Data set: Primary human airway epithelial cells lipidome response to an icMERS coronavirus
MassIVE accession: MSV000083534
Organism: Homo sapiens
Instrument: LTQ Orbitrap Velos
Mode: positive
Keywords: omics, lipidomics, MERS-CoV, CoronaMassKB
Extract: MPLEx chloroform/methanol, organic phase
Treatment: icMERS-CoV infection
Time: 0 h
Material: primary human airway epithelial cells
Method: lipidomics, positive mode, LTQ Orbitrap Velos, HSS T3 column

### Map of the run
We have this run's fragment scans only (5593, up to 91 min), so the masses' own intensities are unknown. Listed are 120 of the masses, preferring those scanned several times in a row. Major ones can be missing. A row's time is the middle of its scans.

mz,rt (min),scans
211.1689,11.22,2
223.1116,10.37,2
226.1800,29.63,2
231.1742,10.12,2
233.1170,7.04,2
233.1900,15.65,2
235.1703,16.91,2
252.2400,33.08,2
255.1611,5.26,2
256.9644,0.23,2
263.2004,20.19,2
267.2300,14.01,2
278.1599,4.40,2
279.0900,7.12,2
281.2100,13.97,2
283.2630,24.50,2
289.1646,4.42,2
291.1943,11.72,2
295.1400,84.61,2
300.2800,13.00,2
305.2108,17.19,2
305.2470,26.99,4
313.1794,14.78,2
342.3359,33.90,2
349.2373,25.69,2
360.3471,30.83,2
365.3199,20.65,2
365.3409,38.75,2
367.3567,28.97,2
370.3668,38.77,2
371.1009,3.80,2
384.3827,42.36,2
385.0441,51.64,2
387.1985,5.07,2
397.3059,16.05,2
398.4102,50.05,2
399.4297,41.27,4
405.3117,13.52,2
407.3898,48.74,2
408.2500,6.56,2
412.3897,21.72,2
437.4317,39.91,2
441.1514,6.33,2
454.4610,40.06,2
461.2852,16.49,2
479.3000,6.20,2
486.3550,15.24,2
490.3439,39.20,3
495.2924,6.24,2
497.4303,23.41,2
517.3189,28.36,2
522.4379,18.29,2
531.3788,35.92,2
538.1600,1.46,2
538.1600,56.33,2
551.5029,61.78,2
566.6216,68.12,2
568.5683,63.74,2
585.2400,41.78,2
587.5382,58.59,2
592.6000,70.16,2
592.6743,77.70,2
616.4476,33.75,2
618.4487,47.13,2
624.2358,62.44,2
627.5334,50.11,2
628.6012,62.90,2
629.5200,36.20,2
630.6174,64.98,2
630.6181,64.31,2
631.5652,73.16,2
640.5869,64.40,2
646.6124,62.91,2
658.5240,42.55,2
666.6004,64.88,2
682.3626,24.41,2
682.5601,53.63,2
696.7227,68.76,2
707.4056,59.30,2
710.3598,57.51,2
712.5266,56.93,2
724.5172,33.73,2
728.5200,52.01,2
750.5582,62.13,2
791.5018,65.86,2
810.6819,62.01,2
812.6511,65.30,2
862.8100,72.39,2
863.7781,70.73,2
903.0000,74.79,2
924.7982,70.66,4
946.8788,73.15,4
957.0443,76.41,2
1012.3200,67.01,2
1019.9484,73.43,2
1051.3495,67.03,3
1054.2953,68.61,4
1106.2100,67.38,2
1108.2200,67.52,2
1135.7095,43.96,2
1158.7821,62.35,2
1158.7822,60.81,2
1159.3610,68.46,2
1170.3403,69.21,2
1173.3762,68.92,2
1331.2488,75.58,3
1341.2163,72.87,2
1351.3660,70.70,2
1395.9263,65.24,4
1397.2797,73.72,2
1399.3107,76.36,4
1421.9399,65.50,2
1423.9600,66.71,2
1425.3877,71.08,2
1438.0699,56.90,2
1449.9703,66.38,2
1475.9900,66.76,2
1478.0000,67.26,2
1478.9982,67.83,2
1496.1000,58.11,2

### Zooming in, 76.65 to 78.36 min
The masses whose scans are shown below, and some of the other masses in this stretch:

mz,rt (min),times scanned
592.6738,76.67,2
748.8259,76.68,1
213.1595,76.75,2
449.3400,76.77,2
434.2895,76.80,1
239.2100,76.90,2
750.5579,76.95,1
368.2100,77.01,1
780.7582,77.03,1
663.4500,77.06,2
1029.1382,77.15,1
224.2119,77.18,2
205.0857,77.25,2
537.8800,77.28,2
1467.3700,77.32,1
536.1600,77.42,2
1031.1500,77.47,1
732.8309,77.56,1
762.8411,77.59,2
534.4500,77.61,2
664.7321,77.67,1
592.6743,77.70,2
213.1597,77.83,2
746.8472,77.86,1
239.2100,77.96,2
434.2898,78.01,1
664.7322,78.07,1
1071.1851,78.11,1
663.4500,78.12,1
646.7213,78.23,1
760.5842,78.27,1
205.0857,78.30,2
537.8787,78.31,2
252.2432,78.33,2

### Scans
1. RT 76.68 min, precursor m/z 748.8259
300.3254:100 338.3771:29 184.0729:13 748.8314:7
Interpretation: Ranked ion formulas (unconfirmed): C51H106NO+, score 0.88. If C51H106NO+: assigned product ions: 338.3771 C23H48N+, 300.3254 C19H42NO+.

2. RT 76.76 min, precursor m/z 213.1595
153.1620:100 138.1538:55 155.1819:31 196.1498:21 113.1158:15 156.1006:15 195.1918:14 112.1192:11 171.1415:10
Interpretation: Composition C11H21N2O2+; not identified further. A better scan would help confirm this. Some main peaks are unassigned, so the spectrum may be mixed.

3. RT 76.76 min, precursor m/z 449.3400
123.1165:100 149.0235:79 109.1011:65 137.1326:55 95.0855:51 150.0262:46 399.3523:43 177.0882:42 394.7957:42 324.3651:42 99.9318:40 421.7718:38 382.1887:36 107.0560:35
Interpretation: Best ion formula, uncertain: C31H45O2+. The call may need more than this one scan.

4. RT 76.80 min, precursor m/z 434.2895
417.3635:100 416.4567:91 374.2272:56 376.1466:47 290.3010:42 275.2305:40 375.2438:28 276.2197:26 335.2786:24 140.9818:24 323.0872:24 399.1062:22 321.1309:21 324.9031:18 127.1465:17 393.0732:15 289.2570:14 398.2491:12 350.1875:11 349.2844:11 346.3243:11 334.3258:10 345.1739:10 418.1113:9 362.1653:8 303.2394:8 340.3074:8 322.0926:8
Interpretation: Best ion formula, uncertain: C25H40NO5+. Some main peaks are unassigned, so the spectrum may be mixed.

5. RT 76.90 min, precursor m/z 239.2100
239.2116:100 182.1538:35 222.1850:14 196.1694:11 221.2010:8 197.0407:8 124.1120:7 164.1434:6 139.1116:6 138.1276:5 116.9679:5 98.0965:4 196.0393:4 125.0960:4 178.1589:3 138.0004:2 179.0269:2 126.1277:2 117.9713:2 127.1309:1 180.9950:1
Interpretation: C14H27N2O+; most likely C14H26N2O as [M+H]+. No structure assigned.
Peak assignments:
  m/z 239.2116 precursor
  m/z 222.1850 C14H24NO+
  m/z 221.2010 C14H25N2+
  m/z 196.1694 C12H22NO+
  m/z 182.1538 C11H20NO+
  m/z 178.1589 C12H20N+
  m/z 164.1434 C11H18N+
  m/z 139.1116 C9H15O+
  m/z 138.1276 C9H16N+
  m/z 126.1277 C8H16N+
  m/z 125.0960 C8H13O+
  m/z 124.1120 C8H14N+
  m/z 98.0965 C6H12N+

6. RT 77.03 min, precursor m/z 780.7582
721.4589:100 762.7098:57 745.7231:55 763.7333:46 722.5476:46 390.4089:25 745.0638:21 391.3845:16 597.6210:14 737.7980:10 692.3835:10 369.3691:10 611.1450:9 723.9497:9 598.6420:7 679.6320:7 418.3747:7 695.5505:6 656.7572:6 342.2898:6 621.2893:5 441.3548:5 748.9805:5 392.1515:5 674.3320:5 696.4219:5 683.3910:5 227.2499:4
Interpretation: Best ion formula, uncertain: C53H98NO2+.

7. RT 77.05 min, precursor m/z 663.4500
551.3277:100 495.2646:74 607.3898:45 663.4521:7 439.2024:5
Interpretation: Likely Tris(2,4-di-tert-butylphenyl)phosphate, CC(C)(C)c1ccc(OP(=O)(Oc2ccc(C(C)(C)C)cc2C(C)(C)C)Oc2ccc(C(C)(C)C)cc2C(C)(C)C)c(C(C)(C)C)c1 (C42H63O4P, [M+H]+). Class: Organic phosphoric acids and derivatives.
Peak assignments:
  m/z 663.4521 precursor
  m/z 607.3898 C38H56O4P+
  m/z 551.3277 C34H48O4P+
  m/z 495.2646 C30H40O4P+
  m/z 439.2024 C26H32O4P+
Candidates for C42H63O4P [M+H]+, with the chance of each:
  Tris(2,4-di-tert-butylphenyl)phosphate, CC(C)(C)c1ccc(OP(=O)(Oc2ccc(C(C)(C)C)cc2C(C)(C)C)Oc2ccc(C(C)(C)C)cc2C(C)(C)C)c(C(C)(C)C)c1 (80%)
  tris(3,5-ditert-butylphenyl) phosphate, CC(C)(C)c1cc(OP(=O)(Oc2cc(C(C)(C)C)cc(C(C)(C)C)c2)Oc2cc(C(C)(C)C)cc(C(C)(C)C)c2)cc(C(C)(C)C)c1 (4%)
  other (16%)

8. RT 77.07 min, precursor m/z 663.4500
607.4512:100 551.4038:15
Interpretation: Composition C42H64O4P+; not identified further. A better scan would help confirm this. Some main peaks are unassigned, so the spectrum may be mixed.

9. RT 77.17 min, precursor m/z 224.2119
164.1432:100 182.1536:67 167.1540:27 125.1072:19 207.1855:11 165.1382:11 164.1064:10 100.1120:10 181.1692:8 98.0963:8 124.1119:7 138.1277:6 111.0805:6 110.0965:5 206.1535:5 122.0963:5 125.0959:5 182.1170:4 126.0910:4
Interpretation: C13H26N3+; most likely C13H25N3 as [M+H]+. No structure assigned.
Peak assignments:
  m/z 207.1855 C13H23N2+
  m/z 181.1692 C11H21N2+
  m/z 167.1540 C10H19N2+
  m/z 165.1382 C10H17N2+
  m/z 164.1432 C11H18N+
  m/z 138.1277 C9H16N+
  m/z 125.1072 C7H13N2+
  m/z 124.1119 C8H14N+
  m/z 122.0963 C8H12N+
  m/z 110.0965 C7H12N+
  m/z 100.1120 C6H14N+
  m/z 98.0963 C6H12N+
Candidates for C13H25N3 [M+H]+, with the chance of each:
  CC(C)C1N2CC3(C)CN1CC(C)(C2)C3N (11%)
  other (89%)

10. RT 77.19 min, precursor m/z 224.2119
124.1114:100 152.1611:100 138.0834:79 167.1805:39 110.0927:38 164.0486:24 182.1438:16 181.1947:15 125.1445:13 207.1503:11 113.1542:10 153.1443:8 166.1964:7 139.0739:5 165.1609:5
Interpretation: Composition C13H26N3+; not identified further. A better scan would help confirm this. Some main peaks are unassigned, so the spectrum may be mixed.

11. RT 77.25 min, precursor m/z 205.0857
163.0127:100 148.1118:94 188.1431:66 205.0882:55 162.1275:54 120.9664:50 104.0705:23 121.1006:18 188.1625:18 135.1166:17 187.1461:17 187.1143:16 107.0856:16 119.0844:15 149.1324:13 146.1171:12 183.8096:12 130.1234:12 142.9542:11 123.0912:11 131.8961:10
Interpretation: Mass differences fit C3H2O3 to 119.0844. By mass alone: 123.0912 C7H11N2+, 107.0856 C8H11+.

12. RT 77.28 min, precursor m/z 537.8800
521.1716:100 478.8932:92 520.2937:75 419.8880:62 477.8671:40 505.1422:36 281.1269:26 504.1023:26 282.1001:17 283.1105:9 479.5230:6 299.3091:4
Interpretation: Reads as inorganic or metal-containing ion. A better scan would help confirm this.

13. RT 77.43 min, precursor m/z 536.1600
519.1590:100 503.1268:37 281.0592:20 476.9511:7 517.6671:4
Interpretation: Ranked ion formulas (unconfirmed): C21H30NO15+, score 0.66.

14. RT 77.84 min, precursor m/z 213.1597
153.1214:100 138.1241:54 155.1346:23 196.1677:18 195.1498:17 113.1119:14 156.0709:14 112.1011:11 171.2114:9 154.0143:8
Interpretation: Composition C11H21N2O2+; not identified further. A better scan would help confirm this. Some main peaks are unassigned, so the spectrum may be mixed.

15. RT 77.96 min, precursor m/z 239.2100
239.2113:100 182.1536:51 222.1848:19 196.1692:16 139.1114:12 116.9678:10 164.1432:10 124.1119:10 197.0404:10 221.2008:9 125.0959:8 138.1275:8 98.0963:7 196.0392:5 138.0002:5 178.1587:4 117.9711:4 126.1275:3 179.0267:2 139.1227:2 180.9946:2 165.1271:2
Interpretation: C14H27N2O+; most likely C14H26N2O as [M+H]+. No structure assigned.
Peak assignments:
  m/z 239.2113 precursor
  m/z 222.1848 C14H24NO+
  m/z 221.2008 C14H25N2+
  m/z 196.1692 C12H22NO+
  m/z 182.1536 C11H20NO+
  m/z 178.1587 C12H20N+
  m/z 165.1271 C11H17O+
  m/z 164.1432 C11H18N+
  m/z 139.1227 C8H15N2+
  m/z 139.1114 C9H15O+
  m/z 138.1275 C9H16N+
  m/z 126.1275 C8H16N+
  m/z 125.0959 C8H13O+
  m/z 124.1119 C8H14N+
  m/z 98.0963 C6H12N+

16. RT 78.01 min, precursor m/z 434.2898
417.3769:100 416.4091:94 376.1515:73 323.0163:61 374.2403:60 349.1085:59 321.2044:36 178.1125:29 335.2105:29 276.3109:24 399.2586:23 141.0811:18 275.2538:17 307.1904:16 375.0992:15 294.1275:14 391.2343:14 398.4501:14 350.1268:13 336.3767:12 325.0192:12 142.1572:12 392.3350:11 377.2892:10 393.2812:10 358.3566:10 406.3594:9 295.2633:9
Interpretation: Best ion formula, uncertain: C25H40NO5+. A better scan would help confirm this. Some main peaks are unassigned, so the spectrum may be mixed.

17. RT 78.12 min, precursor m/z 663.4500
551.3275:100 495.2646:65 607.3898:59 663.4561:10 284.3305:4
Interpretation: Likely Tris(2,4-di-tert-butylphenyl)phosphate, CC(C)(C)c1ccc(OP(=O)(Oc2ccc(C(C)(C)C)cc2C(C)(C)C)Oc2ccc(C(C)(C)C)cc2C(C)(C)C)c(C(C)(C)C)c1 (C42H63O4P, [M+H]+). Class: Organic phosphoric acids and derivatives.
Peak assignments:
  m/z 663.4561 precursor
  m/z 607.3898 C38H56O4P+
  m/z 551.3275 C34H48O4P+
  m/z 495.2646 C30H40O4P+
Candidates for C42H63O4P [M+H]+, with the chance of each:
  Tris(2,4-di-tert-butylphenyl)phosphate, CC(C)(C)c1ccc(OP(=O)(Oc2ccc(C(C)(C)C)cc2C(C)(C)C)Oc2ccc(C(C)(C)C)cc2C(C)(C)C)c(C(C)(C)C)c1 (79%)
  tris(3,5-ditert-butylphenyl) phosphate, CC(C)(C)c1cc(OP(=O)(Oc2cc(C(C)(C)C)cc(C(C)(C)C)c2)Oc2cc(C(C)(C)C)cc(C(C)(C)C)c2)cc(C(C)(C)C)c1 (4%)
  other (17%)

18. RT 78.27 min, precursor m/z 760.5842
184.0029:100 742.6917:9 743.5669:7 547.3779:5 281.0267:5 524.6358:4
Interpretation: Composition C42H83NO8P+; not identified further.

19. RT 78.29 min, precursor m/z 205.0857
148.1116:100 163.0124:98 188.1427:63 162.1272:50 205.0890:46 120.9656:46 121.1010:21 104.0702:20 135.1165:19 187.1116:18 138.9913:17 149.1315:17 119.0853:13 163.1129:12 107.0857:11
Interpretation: Mass differences fit C3H2O3 to 119.0853. By mass alone: 119.0853 C9H11+, 107.0857 C8H11+.

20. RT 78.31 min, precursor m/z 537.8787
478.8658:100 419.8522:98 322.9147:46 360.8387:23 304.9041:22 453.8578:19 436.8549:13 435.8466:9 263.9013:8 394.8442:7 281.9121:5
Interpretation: Reads as inorganic or metal-containing ion.

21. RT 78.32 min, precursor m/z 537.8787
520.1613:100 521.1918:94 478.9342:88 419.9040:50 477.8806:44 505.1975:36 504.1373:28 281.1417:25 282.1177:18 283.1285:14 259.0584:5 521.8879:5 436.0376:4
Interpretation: Reads as inorganic or metal-containing ion. A better scan would help confirm this.

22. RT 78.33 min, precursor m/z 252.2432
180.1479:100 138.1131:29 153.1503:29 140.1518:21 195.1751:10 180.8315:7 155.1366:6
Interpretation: Composition C15H30N3+; not identified further. A better scan would help confirm this.

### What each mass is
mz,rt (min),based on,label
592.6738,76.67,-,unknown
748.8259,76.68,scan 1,unknown
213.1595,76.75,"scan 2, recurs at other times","probably C11H21N2O2+ (the spectrum may be mixed) (perhaps background, or a peak's tail)"
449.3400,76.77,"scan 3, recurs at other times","tentatively C31H45O2+ (perhaps background, or a peak's tail)"
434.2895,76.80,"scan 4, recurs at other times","tentatively C25H40NO5+ (the spectrum may be mixed) (perhaps background, or a peak's tail)"
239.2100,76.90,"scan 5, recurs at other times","probably C14H26N2O [M+H]+ (perhaps background, or a peak's tail)"
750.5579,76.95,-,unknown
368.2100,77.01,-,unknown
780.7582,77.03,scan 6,tentatively C53H98NO2+
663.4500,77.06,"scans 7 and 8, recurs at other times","likely Tris(2,4-di-tert-butylphenyl)phosphate, C42H63O4P [M+H]+, usually a lab contaminant (perhaps background, or a peak's tail)"
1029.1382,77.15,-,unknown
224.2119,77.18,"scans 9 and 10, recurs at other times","probably C13H25N3 [M+H]+ (perhaps background, or a peak's tail)"
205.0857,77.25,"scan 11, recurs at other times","unknown (perhaps background, or a peak's tail)"
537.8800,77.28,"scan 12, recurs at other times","probably an inorganic or metal-containing ion (perhaps background, or a peak's tail)"
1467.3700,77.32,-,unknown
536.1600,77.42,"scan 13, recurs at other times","unknown (perhaps background, or a peak's tail)"
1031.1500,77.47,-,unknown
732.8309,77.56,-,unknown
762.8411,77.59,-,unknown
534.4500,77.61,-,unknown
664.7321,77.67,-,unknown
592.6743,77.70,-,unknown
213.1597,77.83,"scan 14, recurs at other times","probably C11H21N2O2+ (the spectrum may be mixed) (perhaps background, or a peak's tail)"
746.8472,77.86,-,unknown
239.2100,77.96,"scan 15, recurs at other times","probably C14H26N2O [M+H]+ (perhaps background, or a peak's tail)"
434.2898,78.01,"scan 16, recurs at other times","tentatively C25H40NO5+ (the spectrum may be mixed) (perhaps background, or a peak's tail)"
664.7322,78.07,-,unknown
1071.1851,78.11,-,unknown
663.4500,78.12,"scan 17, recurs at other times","likely Tris(2,4-di-tert-butylphenyl)phosphate, C42H63O4P [M+H]+, usually a lab contaminant (perhaps background, or a peak's tail)"
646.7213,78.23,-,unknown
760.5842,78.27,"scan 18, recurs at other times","probably C42H83NO8P+ (perhaps background, or a peak's tail)"
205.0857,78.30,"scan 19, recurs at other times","unknown (perhaps background, or a peak's tail)"
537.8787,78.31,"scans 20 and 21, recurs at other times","probably an inorganic or metal-containing ion (perhaps background, or a peak's tail)"
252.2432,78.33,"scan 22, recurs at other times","probably C15H30N3+ (perhaps background, or a peak's tail)"